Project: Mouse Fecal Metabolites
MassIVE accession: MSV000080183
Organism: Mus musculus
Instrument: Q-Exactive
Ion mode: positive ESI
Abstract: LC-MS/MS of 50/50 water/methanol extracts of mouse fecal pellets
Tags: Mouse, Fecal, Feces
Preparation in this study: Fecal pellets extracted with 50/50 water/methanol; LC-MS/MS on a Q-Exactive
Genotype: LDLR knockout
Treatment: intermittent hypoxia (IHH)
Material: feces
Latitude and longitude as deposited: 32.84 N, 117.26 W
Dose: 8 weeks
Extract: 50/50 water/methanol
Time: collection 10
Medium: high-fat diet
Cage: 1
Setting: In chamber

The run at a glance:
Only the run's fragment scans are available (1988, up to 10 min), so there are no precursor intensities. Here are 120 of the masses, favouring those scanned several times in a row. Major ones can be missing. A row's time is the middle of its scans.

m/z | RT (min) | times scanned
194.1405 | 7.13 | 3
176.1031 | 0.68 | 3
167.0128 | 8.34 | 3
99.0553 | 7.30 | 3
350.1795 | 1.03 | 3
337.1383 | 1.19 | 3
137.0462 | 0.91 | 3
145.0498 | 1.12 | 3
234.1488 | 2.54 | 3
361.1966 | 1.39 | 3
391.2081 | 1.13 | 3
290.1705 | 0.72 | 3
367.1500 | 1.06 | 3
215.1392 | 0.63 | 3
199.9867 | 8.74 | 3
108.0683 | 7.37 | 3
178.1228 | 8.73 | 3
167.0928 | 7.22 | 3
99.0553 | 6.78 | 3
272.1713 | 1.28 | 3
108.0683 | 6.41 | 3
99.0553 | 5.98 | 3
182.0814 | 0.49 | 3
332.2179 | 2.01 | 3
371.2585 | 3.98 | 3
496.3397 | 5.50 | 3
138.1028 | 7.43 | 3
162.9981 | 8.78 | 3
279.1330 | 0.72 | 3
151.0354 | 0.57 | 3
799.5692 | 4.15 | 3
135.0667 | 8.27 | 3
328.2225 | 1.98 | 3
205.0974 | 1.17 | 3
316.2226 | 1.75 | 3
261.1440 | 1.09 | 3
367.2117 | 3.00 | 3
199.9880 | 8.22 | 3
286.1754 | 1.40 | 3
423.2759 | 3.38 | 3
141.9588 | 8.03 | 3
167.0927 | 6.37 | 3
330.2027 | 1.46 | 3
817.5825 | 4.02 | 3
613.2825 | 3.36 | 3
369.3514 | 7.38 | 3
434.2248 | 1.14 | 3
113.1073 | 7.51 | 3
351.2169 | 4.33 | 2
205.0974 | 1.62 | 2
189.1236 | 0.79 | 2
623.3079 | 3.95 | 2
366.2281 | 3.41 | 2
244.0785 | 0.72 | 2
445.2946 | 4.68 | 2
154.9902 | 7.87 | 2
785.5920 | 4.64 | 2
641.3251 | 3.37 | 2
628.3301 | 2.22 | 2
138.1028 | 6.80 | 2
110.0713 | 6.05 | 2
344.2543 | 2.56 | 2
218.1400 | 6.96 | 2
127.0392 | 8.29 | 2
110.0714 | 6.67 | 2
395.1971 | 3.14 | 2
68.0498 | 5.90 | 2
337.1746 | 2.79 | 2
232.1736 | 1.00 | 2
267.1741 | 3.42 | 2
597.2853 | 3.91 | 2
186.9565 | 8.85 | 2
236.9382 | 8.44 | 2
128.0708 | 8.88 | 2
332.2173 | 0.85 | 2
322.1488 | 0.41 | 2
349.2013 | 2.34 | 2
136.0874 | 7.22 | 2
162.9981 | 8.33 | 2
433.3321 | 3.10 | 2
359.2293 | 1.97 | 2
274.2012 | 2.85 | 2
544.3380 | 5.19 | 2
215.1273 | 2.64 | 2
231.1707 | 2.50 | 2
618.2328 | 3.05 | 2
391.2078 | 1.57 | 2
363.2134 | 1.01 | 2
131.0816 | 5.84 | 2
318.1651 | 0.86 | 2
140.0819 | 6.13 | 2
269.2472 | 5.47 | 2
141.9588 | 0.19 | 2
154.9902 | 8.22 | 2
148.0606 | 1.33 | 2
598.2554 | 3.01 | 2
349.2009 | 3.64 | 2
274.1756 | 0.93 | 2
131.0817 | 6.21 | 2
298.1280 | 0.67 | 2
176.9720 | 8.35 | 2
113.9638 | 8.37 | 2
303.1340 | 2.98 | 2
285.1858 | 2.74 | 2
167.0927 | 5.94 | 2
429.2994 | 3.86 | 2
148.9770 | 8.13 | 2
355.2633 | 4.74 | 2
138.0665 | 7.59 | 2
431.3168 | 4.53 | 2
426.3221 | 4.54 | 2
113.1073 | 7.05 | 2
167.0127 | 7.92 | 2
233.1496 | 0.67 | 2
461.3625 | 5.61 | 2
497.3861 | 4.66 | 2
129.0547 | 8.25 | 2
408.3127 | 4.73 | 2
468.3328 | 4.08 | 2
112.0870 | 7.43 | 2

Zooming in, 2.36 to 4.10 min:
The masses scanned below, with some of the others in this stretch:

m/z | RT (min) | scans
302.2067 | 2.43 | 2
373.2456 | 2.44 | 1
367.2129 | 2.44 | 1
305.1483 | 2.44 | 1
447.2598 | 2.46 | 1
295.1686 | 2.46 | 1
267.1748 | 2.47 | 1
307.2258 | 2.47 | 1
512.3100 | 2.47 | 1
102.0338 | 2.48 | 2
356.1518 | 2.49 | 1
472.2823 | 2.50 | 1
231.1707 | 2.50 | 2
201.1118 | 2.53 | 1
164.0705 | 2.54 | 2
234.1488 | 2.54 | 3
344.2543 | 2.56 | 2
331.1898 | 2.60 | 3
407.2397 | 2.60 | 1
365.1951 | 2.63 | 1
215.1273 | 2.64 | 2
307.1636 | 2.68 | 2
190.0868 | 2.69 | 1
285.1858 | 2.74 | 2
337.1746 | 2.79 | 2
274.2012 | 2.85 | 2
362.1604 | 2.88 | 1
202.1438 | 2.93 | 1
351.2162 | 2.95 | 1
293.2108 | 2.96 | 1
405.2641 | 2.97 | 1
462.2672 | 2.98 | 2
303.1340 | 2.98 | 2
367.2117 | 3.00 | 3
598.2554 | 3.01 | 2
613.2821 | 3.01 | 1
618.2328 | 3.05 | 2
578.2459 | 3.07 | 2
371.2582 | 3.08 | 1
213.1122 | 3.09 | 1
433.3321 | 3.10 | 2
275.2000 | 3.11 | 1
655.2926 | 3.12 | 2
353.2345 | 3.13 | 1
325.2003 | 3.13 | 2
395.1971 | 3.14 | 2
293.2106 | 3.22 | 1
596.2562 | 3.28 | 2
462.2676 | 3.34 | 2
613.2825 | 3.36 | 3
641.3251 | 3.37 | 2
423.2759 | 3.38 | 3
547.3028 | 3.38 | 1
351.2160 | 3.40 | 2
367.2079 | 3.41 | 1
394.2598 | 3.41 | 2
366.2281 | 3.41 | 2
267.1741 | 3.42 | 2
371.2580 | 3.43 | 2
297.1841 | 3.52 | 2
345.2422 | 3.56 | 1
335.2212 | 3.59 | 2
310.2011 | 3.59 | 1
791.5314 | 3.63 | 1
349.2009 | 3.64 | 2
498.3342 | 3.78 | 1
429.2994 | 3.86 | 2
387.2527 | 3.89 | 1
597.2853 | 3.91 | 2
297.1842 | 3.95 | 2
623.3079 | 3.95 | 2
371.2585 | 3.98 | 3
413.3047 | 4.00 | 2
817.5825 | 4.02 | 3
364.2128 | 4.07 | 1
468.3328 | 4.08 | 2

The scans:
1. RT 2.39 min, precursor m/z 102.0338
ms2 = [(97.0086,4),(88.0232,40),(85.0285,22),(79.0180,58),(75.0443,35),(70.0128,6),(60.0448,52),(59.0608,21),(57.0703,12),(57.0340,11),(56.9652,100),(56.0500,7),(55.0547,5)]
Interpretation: Formula: undetermined. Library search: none.

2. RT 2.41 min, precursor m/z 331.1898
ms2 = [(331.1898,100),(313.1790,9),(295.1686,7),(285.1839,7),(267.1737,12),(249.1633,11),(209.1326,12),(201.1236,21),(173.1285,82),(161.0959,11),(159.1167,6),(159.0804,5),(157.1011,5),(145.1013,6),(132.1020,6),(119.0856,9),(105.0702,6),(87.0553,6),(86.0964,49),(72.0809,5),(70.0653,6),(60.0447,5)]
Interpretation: Neutral losses: H2O to 313.1790, CH2O2 + H2O to 267.1737. By mass alone: 159.1167 C12H15+, 157.1011 C12H13+, 145.1013 C11H13+, 119.0856 C9H11+, 105.0702 C8H9+, 87.0553 C3H7N2O+, 86.0964 C5H12N+, 72.0809 C4H10N+, 70.0653 C4H8N+, 60.0447 C2H6NO+. Formula: undetermined. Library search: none.

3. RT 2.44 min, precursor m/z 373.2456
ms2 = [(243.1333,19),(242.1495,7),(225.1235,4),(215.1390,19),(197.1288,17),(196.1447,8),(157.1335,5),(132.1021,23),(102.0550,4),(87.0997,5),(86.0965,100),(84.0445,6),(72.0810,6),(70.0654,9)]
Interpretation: [M+H]+ of C17H32N4O5; a weak lead is Gln-Leu-Ile, CCC(C)C(NC(=O)C(CC(C)C)NC(=O)C(N)CCC(N)=O)C(=O)O or something close to it. Estimated probability 0.51. Class: Carboxylic acids and derivatives.
Assigned peaks: 70.0654: C4H8N+; 72.0810: C4H10N+; 84.0445: C4H6NO+; 86.0965: C5H12N+; 102.0550: C4H8NO2+; 132.1021: C6H14NO2+; 157.1335: C8H17N2O+; 196.1447: C10H18N3O+; 197.1288: C10H17N2O2+; 215.1390: C10H19N2O3+; 225.1235: C11H17N2O3+; 242.1495: C11H20N3O3+; 243.1333: C11H19N2O4+

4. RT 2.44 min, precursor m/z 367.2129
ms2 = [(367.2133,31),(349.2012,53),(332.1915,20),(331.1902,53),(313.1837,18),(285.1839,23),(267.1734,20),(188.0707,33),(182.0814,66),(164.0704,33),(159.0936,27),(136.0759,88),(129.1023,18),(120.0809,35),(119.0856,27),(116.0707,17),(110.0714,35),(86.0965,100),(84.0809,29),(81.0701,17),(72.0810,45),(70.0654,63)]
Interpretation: Neutral losses: H2O to 349.2012, 2 H2O to 331.1902. By mass alone: 120.0809 C8H10N+, 119.0856 C9H11+, 116.0707 C5H10NO2+, 86.0965 C5H12N+, 84.0809 C5H10N+, 81.0701 C6H9+, 72.0810 C4H10N+, 70.0654 C4H8N+. Formula: undetermined. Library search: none.

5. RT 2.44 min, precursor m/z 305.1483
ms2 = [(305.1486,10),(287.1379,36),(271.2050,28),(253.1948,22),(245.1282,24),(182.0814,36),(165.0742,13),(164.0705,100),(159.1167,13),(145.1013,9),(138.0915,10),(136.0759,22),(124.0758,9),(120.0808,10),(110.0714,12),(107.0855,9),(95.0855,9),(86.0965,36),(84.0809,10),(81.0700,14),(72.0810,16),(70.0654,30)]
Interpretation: Best ion formula, uncertain: C16H21N2O4+. This ion alone may not settle the call. Estimated probability 0.52.
Assigned peaks: 70.0654: C4H8N+; 72.0810: C4H10N+; 81.0700: C6H9+; 84.0809: C5H10N+; 86.0965: C5H12N+; 95.0855: C7H11+; 107.0855: C8H11+; 120.0808: C8H10N+; 124.0758: C7H10NO+; 136.0759: C8H10NO+; 138.0915: C8H12NO+; 145.1013: C11H13+; 159.1167: C12H15+; 164.0705: C9H10NO2+; 182.0814: C9H12NO3+; 245.1282: C14H17N2O2+ (C2H4O2 lost); 287.1379: C16H19N2O3+ (H2O lost); 305.1486: C16H21N2O4+ precursor

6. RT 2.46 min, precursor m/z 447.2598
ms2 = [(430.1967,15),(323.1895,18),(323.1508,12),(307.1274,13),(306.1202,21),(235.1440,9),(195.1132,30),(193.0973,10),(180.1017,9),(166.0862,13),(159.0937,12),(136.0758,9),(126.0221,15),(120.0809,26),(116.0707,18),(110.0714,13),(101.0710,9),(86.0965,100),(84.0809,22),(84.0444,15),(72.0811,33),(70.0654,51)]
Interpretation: By mass alone: 120.0809 C8H10N+, 116.0707 C5H10NO2+, 101.0710 C4H9N2O+, 86.0965 C5H12N+, 84.0809 C5H10N+, 84.0444 C4H6NO+, 72.0811 C4H10N+, 70.0654 C4H8N+. Formula: undetermined. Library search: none.

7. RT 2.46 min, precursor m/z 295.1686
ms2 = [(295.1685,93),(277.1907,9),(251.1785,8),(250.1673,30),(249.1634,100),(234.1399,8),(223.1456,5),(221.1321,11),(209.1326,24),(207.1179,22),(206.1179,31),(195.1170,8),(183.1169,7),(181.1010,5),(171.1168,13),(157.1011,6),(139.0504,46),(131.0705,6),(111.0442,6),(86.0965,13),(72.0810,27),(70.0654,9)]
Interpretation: Neutral losses: CH2O2 to 249.1634. By mass alone: 171.1168 C13H15+, 157.1011 C12H13+, 86.0965 C5H12N+, 72.0810 C4H10N+, 70.0654 C4H8N+. Formula: undetermined. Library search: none.

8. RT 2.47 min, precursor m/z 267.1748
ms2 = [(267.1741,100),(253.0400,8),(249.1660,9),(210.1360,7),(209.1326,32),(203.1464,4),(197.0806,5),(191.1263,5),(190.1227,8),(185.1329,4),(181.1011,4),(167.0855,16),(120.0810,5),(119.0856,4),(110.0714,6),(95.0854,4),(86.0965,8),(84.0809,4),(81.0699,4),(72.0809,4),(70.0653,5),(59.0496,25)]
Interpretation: By mass alone: 119.0856 C9H11+, 95.0854 C7H11+, 86.0965 C5H12N+, 81.0699 C6H9+, 72.0809 C4H10N+, 59.0496 C3H7O+. Formula: undetermined. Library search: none.

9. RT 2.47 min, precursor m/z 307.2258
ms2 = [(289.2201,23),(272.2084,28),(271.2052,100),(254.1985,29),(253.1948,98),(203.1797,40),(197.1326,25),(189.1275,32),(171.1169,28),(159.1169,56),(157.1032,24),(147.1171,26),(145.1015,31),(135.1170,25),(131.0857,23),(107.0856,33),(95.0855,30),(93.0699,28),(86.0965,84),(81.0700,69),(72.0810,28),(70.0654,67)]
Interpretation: Neutral losses: 2 H2O to 271.2052, 3 H2O to 253.1948. By mass alone: 159.1169 C12H15+, 147.1171 C11H15+, 145.1015 C11H13+, 135.1170 C10H15+, 131.0857 C10H11+, 107.0856 C8H11+, 95.0855 C7H11+, 93.0699 C7H9+, 86.0965 C5H12N+, 81.0700 C6H9+, 72.0810 C4H10N+, 70.0654 C4H8N+. Formula: undetermined. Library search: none.

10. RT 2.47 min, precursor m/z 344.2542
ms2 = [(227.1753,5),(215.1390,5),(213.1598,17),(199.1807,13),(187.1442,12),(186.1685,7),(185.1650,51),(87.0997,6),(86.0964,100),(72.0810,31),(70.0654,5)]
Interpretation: Ion C17H34N3O4+, likely [M+H]+ of C17H33N3O4; structure open. Estimated probability 0.99. Class: Polypeptides.
Candidates for C17H33N3O4 [M+H]+, with the chance of each: Val-Ile-Ile, CCC(C)C(NC(=O)C(NC(=O)C(N)C(C)C)C(C)CC)C(=O)O 0.06; Val-Ile-Leu, CCC(C)C(NC(=O)C(N)C(C)C)C(=O)NC(CC(C)C)C(=O)O 0.04; Val-Leu-Ile, CCC(C)C(NC(=O)C(CC(C)C)NC(=O)C(N)C(C)C)C(=O)O 0.03; not listed 0.87
Assigned peaks: 70.0654: C4H8N+; 72.0810: C4H10N+; 86.0964: C5H12N+; 185.1650: C10H21N2O+; 187.1442: C9H19N2O2+; 199.1807: C11H23N2O+; 213.1598: C11H21N2O2+; 215.1390: C10H19N2O3+; 227.1753: C12H23N2O2+

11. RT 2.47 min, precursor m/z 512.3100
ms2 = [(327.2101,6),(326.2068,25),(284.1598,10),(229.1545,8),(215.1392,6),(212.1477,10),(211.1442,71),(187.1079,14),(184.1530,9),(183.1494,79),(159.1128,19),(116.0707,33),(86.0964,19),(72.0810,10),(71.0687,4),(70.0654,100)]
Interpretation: Ion C24H42N5O7+, likely [M+H]+ of C24H41N5O7; structure open. Estimated probability 0.99. Class: Polypeptides.
Candidates for C24H41N5O7 [M+H]+, with the chance of each: CCC(C)C(NC(=O)C1CCCN1C(=O)C(NC(=O)C(N)CO)C(C)C)C(=O)N1CCCC1C(=O)O (in silico) 0.07; CC(C)CC(NC(=O)C1CCCN1C(=O)C(NC(=O)C(N)CO)C(C)C)C(=O)N1CCCC1C(=O)O (in silico) 0.06; not listed 0.87
Assigned peaks: 70.0654: C4H8N+; 72.0810: C4H10N+; 86.0964: C5H12N+; 116.0707: C5H10NO2+; 159.1128: C7H15N2O2+; 183.1494: C10H19N2O+; 187.1079: C8H15N2O3+; 211.1442: C11H19N2O2+; 215.1392: C10H19N2O3+; 229.1545: C11H21N2O3+; 284.1598: C13H22N3O4+; 326.2068: C16H28N3O4+

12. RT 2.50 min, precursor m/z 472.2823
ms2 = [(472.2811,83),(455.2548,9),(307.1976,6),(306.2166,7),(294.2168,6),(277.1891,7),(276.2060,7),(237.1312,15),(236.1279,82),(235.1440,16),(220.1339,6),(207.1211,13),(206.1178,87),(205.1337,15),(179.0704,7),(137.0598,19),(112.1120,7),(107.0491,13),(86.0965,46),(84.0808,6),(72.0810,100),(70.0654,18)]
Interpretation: Ion C26H38N3O5+, likely [M+H]+ of C26H37N3O5; structure open. Estimated probability 0.93. Class: Phenols.
Candidates for C26H37N3O5 [M+H]+, with the chance of each: COc1cc(CCC(=O)NCCCN(CCCCN)C(=O)CCc2ccc(O)cc2)ccc1O (in silico) 0.12; COc1cc(CCC(=O)N(CCCCN)CCCNC(=O)CCc2ccc(O)cc2)ccc1O (in silico) 0.05; not listed 0.83
Assigned peaks: 70.0654: C4H8N+; 72.0810: C4H10N+; 84.0808: C5H10N+; 86.0965: C5H12N+; 107.0491: C7H7O+; 112.1120: C7H14N+; 137.0598: C8H9O2+; 179.0704: C10H11O3+; 205.1337: C12H17N2O+; 206.1178: C12H16NO2+; 220.1339: C13H18NO2+; 235.1440: C13H19N2O2+; 236.1279: C13H18NO3+; 276.2060: C16H26N3O+; 294.2168: C16H28N3O2+; 306.2166: C17H28N3O2+; 455.2548: C26H35N2O5+ (NH3 lost); 472.2811: C26H38N3O5+ precursor

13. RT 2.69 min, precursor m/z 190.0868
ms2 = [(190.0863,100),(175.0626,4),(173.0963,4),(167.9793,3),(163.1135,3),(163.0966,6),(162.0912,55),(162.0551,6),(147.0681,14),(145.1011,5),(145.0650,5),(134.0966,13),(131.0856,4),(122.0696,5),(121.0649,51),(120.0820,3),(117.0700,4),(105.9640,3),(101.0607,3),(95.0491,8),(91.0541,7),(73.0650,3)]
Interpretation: Composition C11H12NO2+; not identified further. Estimated probability 1.00.
Assigned peaks: 91.0541: C7H7+ (C4H5NO2 lost); 95.0491: C6H7O+ (C5H5NO lost); 101.0607: C5H9O2+ (C6H3N lost); 117.0700: C9H9+ (C2H3NO2 lost); 120.0820: C8H10N+ (C3H2O2 lost); 121.0649: C8H9O+ (C3H3NO lost); 131.0856: C10H11+ (CHNO2 lost); 134.0966: C9H12N+ (C2O2 lost); 145.0650: C10H9O+ (CH3NO lost); 147.0681: C9H9NO+•; 162.0551: C9H8NO2+ (C2H4 lost); 162.0912: C10H12NO+ (CO lost); 190.0863: C11H12NO2+ precursor

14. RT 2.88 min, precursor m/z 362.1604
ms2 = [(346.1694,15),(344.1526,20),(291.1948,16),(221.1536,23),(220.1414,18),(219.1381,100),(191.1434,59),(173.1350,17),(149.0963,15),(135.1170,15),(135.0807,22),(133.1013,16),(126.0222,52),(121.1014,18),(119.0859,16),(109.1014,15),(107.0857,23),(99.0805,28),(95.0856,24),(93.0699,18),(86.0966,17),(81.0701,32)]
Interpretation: Best ion formula, uncertain: C16H28NO6S+. Estimated probability 0.55.
Assigned peaks: 81.0701: C6H9+; 86.0966: C5H12N+; 93.0699: C7H9+; 95.0856: C7H11+; 99.0805: C6H11O+; 107.0857: C8H11+; 109.1014: C8H13+; 119.0859: C9H11+; 121.1014: C9H13+; 126.0222: C2H8NO3S+; 133.1013: C10H13+; 135.0807: C9H11O+; 135.1170: C10H15+; 149.0963: C10H13O+; 173.1350: C10H21S+; 191.1434: C13H19O+; 219.1381: C14H19O2+; 221.1536: C14H21O2+; 344.1526: C16H26NO5S+ (H2O lost)

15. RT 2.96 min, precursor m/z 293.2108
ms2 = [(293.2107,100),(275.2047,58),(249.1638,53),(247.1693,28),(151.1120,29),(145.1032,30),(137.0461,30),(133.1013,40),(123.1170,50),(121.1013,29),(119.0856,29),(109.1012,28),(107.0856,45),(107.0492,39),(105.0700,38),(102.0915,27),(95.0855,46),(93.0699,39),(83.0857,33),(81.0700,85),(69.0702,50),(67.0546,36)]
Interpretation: Neutral losses: C2H6O to 247.1693. By mass alone: 133.1013 C10H13+, 123.1170 C9H15+, 121.1013 C9H13+, 119.0856 C9H11+, 109.1012 C8H13+, 107.0856 C8H11+, 105.0700 C8H9+, 95.0855 C7H11+, 93.0699 C7H9+, 83.0857 C6H11+, 81.0700 C6H9+, 69.0702 C5H9+, 67.0546 C5H7+. Formula: undetermined. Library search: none.

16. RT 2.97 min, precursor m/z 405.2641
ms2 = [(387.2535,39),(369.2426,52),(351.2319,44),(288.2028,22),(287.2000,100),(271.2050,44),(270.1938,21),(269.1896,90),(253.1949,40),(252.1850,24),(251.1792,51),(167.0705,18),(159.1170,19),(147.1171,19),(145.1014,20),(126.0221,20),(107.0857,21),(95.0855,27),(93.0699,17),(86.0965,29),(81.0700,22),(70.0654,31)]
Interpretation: Neutral losses: H2O to 387.2535, 2 H2O to 369.2426, 3 H2O to 351.2319. By mass alone: 159.1170 C12H15+, 147.1171 C11H15+, 145.1014 C11H13+, 107.0857 C8H11+, 95.0855 C7H11+, 93.0699 C7H9+, 86.0965 C5H12N+, 81.0700 C6H9+, 70.0654 C4H8N+. Formula: undetermined. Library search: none.

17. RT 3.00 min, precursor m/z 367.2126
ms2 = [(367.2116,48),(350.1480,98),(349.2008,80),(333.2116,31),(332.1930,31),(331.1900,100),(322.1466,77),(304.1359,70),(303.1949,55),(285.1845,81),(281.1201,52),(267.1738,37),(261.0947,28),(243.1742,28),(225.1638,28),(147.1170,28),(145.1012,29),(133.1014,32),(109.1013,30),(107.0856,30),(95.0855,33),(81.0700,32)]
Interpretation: Neutral losses: H2O to 349.2008, 2 H2O to 331.1900. By mass alone: 147.1170 C11H15+, 145.1012 C11H13+, 133.1014 C10H13+, 109.1013 C8H13+, 107.0856 C8H11+, 95.0855 C7H11+, 81.0700 C6H9+. Formula: undetermined. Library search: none.

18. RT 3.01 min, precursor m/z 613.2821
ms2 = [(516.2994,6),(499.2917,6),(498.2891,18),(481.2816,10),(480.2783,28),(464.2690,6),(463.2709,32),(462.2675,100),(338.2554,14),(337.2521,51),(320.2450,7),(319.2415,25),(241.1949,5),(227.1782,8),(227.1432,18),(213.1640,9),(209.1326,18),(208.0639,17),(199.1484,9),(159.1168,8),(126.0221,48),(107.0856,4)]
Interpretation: [M+NH4]+ of C26H45NO10S2; a weak lead is 3-Sulfocholyltaurine, CC(CCC(=O)NCCS(=O)(=O)O)C1CCC2C3C(O)CC4CC(OS(=O)(=O)O)CCC4(C)C3CC(O)C12C or something close to it. Estimated probability 0.52. Class: Steroids and steroid derivatives.
Candidates for C26H45NO10S2 [M+NH4]+, with the chance of each: 3-Sulfocholyltaurine, CC(CCC(=O)NCCS(=O)(=O)O)C1CCC2C3C(O)CC4CC(OS(=O)(=O)O)CCC4(C)C3CC(O)C12C 0.28; CC(CCC(=O)NCCS(=O)(=O)O)C1CCC2C3C(OS(=O)(=O)O)CC4CC(O)CCC4(C)C3CC(O)C12C 0.14; CC(CCC(=O)NCCS(=O)(=O)O)C1CCC2C3C(O)CC4CC(O)CCC4(C)C3CC(OS(=O)(=O)O)C12C (in silico) 0.03; not listed 0.55
Assigned peaks: 107.0856: C8H11+; 126.0221: C2H8NO3S+; 159.1168: C12H15+; 199.1484: C15H19+; 208.0639: C7H14NO4S+; 213.1640: C16H21+; 227.1432: C16H19O+; 227.1782: C17H23+; 241.1949: C18H25+; 464.2690: C22H42NO7S+; 498.2891: C23H48NO6S2+; 516.2994: C26H46NO7S+ (H3NO3S lost)

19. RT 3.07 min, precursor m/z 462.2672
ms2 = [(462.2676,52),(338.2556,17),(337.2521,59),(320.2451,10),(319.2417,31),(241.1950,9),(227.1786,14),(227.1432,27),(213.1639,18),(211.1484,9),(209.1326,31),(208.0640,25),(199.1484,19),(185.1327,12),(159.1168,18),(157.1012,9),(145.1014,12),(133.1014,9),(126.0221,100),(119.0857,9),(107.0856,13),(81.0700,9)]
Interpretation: Best ion formula, uncertain: C26H40NO4S+. Estimated probability 0.64.
Assigned peaks: 81.0700: C6H9+; 107.0856: C8H11+; 119.0857: C9H11+; 126.0221: C2H8NO3S+; 133.1014: C10H13+; 145.1014: C11H13+; 157.1012: C12H13+; 159.1168: C12H15+; 185.1327: C14H17+; 199.1484: C15H19+; 208.0640: C7H14NO4S+; 209.1326: C16H17+; 211.1484: C16H19+; 213.1639: C16H21+; 227.1432: C16H19O+; 227.1786: C17H23+; 241.1950: C18H25+; 319.2417: C24H31+; 337.2521: C24H33O+; 462.2676: C26H40NO4S+ precursor

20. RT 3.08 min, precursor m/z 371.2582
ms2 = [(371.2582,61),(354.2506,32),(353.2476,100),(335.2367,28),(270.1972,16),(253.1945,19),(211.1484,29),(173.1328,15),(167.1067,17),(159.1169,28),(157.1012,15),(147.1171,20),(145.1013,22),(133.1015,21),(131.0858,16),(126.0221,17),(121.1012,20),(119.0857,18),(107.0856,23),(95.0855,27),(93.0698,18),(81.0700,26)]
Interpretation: Neutral losses: H2O to 353.2476, 2 H2O to 335.2367. By mass alone: 173.1328 C13H17+, 159.1169 C12H15+, 157.1012 C12H13+, 147.1171 C11H15+, 145.1013 C11H13+, 133.1015 C10H13+, 131.0858 C10H11+, 121.1012 C9H13+, 119.0857 C9H11+, 107.0856 C8H11+, 95.0855 C7H11+, 93.0698 C7H9+, 81.0700 C6H9+. Formula: undetermined. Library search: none.

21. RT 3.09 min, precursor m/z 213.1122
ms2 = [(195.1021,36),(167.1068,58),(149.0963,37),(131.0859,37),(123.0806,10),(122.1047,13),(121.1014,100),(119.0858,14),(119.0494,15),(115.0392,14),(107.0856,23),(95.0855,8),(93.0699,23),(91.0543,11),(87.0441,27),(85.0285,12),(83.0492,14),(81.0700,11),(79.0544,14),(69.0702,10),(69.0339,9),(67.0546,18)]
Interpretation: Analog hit: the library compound | CC(C(=O)O)=C1CCC2(C)CCC(O)C(C)C2C1=O | [M+H]+ | delta -54.0470 | -C4H6. That gives C11H16O4 ([M+H]+). The scaffold is a hypothesis.
Assigned peaks: 67.0546: C5H7+; 69.0339: C4H5O+; 69.0702: C5H9+; 79.0544: C6H7+; 81.0700: C6H9+; 83.0492: C5H7O+; 91.0543: C7H7+; 93.0699: C7H9+; 95.0855: C7H11+; 107.0856: C8H11+; 119.0858: C9H11+ (C2H6O4 lost); 121.1014: C9H13+ (C2H4O4 lost); 123.0806: C8H11O+ (C3H6O3 lost); 131.0859: C10H11+; 149.0963: C10H13O+ (CH2O2 + H2O lost); 167.1068: C10H15O2+ (CH2O2 lost); 195.1021: C11H15O3+ (H2O lost)

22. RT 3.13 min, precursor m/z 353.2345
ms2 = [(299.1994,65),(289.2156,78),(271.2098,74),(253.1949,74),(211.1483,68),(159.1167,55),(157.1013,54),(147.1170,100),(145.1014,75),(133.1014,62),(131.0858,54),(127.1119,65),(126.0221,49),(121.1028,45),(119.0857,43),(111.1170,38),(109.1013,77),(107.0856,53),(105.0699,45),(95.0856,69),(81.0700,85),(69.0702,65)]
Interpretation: Ion C20H33O5+, likely [M+H]+ of C20H32O5; structure open. A better scan would help confirm this. Estimated probability 0.72.
Assigned peaks: 69.0702: C5H9+; 81.0700: C6H9+; 95.0856: C7H11+; 105.0699: C8H9+; 107.0856: C8H11+; 109.1013: C8H13+; 111.1170: C8H15+; 119.0857: C9H11+; 127.1119: C8H15O+; 131.0858: C10H11+; 133.1014: C10H13+; 145.1014: C11H13+; 147.1170: C11H15+; 157.1013: C12H13+; 159.1167: C12H15+; 253.1949: C19H25+; 289.2156: C19H29O2+ (CH2O2 + H2O lost); 299.1994: C20H27O2+ (3 H2O lost)

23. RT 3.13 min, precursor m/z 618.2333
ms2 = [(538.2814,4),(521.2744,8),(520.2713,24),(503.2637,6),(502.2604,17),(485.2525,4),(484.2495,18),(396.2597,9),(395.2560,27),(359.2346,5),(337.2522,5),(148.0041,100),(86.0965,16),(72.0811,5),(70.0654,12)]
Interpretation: Elutes with scan 18, and together they fit one molecule, C26H45NO10S2, as [M+NH4]+ there and [M+Na]+ here. [M+Na]+ of C26H45NO10S2; a weak lead is 3-Sulfocholyltaurine, CC(CCC(=O)NCCS(=O)(=O)O)C1CCC2C3C(O)CC4CC(OS(=O)(=O)O)CCC4(C)C3CC(O)C12C or something close to it. Estimated probability 0.51. Class: Steroids and steroid derivatives.
Candidates for C26H45NO10S2 [M+Na]+, with the chance of each: 3-Sulfocholyltaurine, CC(CCC(=O)NCCS(=O)(=O)O)C1CCC2C3C(O)CC4CC(OS(=O)(=O)O)CCC4(C)C3CC(O)C12C 0.14; CC(CCC(=O)NCCS(=O)(=O)O)C1CCC2C3C(OS(=O)(=O)O)CC4CC(O)CCC4(C)C3CC(O)C12C 0.09; CC(CCC(=O)NCCS(=O)(=O)O)C1CCC2C3C(OS(=O)(=O)O)C(O)C4CC(O)CCC4(C)C3CCC12C 0.07; not listed 0.70
Assigned peaks: 70.0654: C4H8N+; 72.0811: C4H10N+; 86.0965: C5H12N+; 520.2713: C26H43NNaO6S+ (H2O4S lost); 538.2814: C26H45NNaO7S+ (SO3 lost)

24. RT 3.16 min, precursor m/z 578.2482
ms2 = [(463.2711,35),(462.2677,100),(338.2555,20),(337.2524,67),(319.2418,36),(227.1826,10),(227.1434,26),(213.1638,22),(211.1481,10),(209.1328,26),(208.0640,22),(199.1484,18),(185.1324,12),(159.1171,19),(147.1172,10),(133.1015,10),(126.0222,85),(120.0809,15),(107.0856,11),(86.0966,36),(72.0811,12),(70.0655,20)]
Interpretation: Elutes with scan 18, and together they fit one molecule, C26H45NO10S2, as [M+NH4]+ there and [M+H-H2O]+ here. [M+H-H2O]+ of C26H45NO10S2; a weak lead is 3-Sulfocholyltaurine, CC(CCC(=O)NCCS(=O)(=O)O)C1CCC2C3C(O)CC4CC(OS(=O)(=O)O)CCC4(C)C3CC(O)C12C or something close to it. Estimated probability 0.52. Class: Steroids and steroid derivatives.
Candidates, with the chance of each: 3-Sulfocholyltaurine, CC(CCC(=O)NCCS(=O)(=O)O)C1CCC2C3C(O)CC4CC(OS(=O)(=O)O)CCC4(C)C3CC(O)C12C as [M+H-H2O]+ 0.20; CC(CCC(=O)NCCS(=O)(=O)O)C1CCC2C3C(OS(=O)(=O)O)CC4CC(O)CCC4(C)C3CC(O)C12C as [M+H-H2O]+ 0.07; CC(CCC(=O)NCCS(=O)(=O)O)C1CCC2C3C(O)C=C4CC(OS(=O)(=O)O)CCC4(C)C3CCC12C as [M+H]+ 0.06; not listed 0.67
Assigned peaks: 70.0655: C4H8N+; 72.0811: C4H10N+; 86.0966: C5H12N+; 107.0856: C8H11+; 120.0809: C8H10N+; 126.0222: C2H8NO3S+; 133.1015: C10H13+; 147.1172: C11H15+; 159.1171: C12H15+; 185.1324: C14H17+; 199.1484: C15H19+; 208.0640: C7H14NO4S+; 209.1328: C16H17+; 211.1481: C16H19+; 213.1638: C16H21+; 227.1434: C16H19O+; 227.1826: C14H27S+; 319.2418: C24H31+; 337.2524: C24H33O+

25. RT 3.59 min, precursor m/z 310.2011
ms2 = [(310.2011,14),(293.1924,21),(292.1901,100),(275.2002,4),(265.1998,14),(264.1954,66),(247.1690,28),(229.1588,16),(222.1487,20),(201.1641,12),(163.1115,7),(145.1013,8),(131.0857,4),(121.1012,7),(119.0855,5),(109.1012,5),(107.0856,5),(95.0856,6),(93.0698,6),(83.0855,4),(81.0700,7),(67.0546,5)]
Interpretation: Composition C17H28NO4+; not identified further. Estimated probability 0.92.
Assigned peaks: 67.0546: C5H7+; 81.0700: C6H9+; 83.0855: C6H11+; 93.0698: C7H9+; 95.0856: C7H11+; 107.0856: C8H11+; 109.1012: C8H13+; 119.0855: C9H11+; 121.1012: C9H13+; 131.0857: C10H11+; 145.1013: C11H13+; 163.1115: C11H15O+; 201.1641: C15H21+; 222.1487: C13H20NO2+ (C4H8O2 lost); 229.1588: C16H21O+; 247.1690: C16H23O2+ (CH5NO2 lost); 264.1954: C16H26NO2+ (CH2O2 lost); 292.1901: C17H26NO3+ (H2O lost); 310.2011: C17H28NO4+ precursor

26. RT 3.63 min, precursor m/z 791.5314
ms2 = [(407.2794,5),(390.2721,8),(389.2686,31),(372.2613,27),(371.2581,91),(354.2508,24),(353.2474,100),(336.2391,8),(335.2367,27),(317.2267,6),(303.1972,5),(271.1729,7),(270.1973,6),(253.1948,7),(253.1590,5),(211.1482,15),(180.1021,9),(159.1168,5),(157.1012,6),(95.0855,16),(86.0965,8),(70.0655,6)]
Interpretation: By mass alone: 159.1168 C12H15+, 157.1012 C12H13+, 95.0855 C7H11+, 86.0965 C5H12N+, 70.0655 C4H8N+. Formula: undetermined. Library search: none.

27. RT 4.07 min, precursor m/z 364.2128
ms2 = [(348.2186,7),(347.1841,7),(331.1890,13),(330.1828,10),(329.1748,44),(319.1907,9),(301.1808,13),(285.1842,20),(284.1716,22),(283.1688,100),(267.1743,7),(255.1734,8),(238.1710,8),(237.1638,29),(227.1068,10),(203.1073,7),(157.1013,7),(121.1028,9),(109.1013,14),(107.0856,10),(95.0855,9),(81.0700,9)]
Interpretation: Ion C20H30NO5+, likely [M+NH4]+ of C20H26O5; structure open. Estimated probability 0.89.
Candidates for C20H26O5 [M+NH4]+, with the chance of each: CC(C(=O)O)c1ccc2c(c1)C(O)CC1C(C)(C(=O)O)CCCC21C (in silico) 0.08; CC(CO)c1ccc2c(c1)C(=O)CC1C(C)(C(=O)O)CCC(O)C21C 0.05; not listed 0.87
Assigned peaks: 81.0700: C6H9+; 95.0855: C7H11+; 107.0856: C8H11+; 109.1013: C8H13+; 157.1013: C12H13+; 203.1073: C13H15O2+; 237.1638: C18H21+; 255.1734: C18H23O+; 267.1743: C19H23O+; 283.1688: C19H23O2+; 285.1842: C19H25O2+ (CH5NO3 lost); 301.1808: C19H25O3+ (CH5NO2 lost); 319.1907: C19H27O4+ (CH3NO lost); 329.1748: C20H25O4+ (H2O + NH3 lost); 347.1841: C20H27O5+ (NH3 lost)

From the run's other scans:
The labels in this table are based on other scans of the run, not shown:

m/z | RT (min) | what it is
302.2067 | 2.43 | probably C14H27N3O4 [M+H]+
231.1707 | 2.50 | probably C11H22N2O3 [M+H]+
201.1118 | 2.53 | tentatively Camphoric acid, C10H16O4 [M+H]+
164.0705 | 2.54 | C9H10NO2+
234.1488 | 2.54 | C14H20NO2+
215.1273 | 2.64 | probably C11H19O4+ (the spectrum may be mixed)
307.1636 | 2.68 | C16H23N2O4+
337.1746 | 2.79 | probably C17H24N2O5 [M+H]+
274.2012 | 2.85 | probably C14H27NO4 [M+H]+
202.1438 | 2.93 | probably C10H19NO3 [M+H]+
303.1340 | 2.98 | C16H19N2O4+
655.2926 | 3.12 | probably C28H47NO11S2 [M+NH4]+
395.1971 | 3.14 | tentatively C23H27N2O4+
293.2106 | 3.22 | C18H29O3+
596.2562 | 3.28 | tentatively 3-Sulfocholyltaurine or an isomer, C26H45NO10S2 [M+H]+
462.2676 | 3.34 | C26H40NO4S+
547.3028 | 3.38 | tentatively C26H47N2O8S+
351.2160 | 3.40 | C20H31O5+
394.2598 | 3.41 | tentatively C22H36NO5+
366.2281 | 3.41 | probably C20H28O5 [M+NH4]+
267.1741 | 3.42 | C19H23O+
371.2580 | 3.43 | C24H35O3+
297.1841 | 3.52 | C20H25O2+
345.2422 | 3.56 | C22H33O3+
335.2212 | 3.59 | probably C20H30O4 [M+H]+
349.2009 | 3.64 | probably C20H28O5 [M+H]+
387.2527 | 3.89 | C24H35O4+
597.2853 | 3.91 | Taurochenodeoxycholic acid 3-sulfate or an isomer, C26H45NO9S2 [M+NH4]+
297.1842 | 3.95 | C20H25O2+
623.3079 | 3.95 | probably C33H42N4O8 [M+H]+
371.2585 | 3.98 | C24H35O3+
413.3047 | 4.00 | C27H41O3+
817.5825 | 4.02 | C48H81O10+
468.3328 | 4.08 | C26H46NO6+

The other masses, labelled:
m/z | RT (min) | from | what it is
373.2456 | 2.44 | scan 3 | tentatively Gln-Leu-Ile or an isomer, C17H32N4O5 [M+H]+
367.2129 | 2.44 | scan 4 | unassigned
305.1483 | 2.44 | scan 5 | tentatively C16H21N2O4+
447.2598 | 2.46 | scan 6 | unassigned
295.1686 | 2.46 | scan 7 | unassigned
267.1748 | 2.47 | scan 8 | unassigned
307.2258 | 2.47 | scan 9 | unassigned
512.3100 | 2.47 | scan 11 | probably C24H41N5O7 [M+H]+
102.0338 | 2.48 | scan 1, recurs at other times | unassigned (perhaps background, or a peak's tail)
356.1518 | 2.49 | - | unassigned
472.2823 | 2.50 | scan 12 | probably C26H37N3O5 [M+H]+
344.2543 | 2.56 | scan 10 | probably C17H33N3O4 [M+H]+
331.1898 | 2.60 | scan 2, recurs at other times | unassigned (perhaps background, or a peak's tail)
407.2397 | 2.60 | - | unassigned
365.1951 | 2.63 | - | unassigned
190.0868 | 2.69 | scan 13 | C11H12NO2+
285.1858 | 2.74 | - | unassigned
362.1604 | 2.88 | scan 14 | tentatively C16H28NO6S+
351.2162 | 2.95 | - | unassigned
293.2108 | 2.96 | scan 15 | unassigned
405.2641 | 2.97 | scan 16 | unassigned
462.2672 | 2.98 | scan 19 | tentatively C26H40NO4S+
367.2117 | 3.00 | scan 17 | unassigned
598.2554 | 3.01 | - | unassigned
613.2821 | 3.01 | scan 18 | tentatively 3-Sulfocholyltaurine or an isomer, C26H45NO10S2 [M+NH4]+
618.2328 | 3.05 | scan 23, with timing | probably [M+Na]+ of the molecule that gives 613.2821 (tentatively 3-Sulfocholyltaurine or an isomer)
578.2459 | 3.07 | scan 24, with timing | probably [M+H-H2O]+ of the molecule that gives 613.2821 (tentatively 3-Sulfocholyltaurine or an isomer)
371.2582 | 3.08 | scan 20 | unassigned
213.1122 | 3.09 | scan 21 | probably C11H16O4 [M+H]+
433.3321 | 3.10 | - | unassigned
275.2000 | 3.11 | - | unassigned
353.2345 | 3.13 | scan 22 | probably C20H32O5 [M+H]+
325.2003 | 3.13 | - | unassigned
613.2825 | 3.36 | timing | probably [M+NH4]+ of the molecule that gives 596.2562 (tentatively 3-Sulfocholyltaurine or an isomer)
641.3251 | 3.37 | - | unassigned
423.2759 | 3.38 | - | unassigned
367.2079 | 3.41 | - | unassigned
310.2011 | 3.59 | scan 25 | C17H28NO4+
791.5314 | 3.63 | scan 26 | unassigned
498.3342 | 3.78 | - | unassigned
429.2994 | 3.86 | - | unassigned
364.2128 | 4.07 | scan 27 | probably C20H26O5 [M+NH4]+

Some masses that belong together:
- At 3.01 min, 3 masses probably come from one molecule, tentatively 3-Sulfocholyltaurine or an isomer (C26H45NO10S2): 613.2821 [M+NH4]+, 618.2328 [M+Na]+ and 578.2459 [M+H-H2O]+.
- At 3.28 min, 2 masses probably come from one molecule, tentatively 3-Sulfocholyltaurine or an isomer (C26H45NO10S2): 596.2562 [M+H]+ and 613.2825 [M+NH4]+.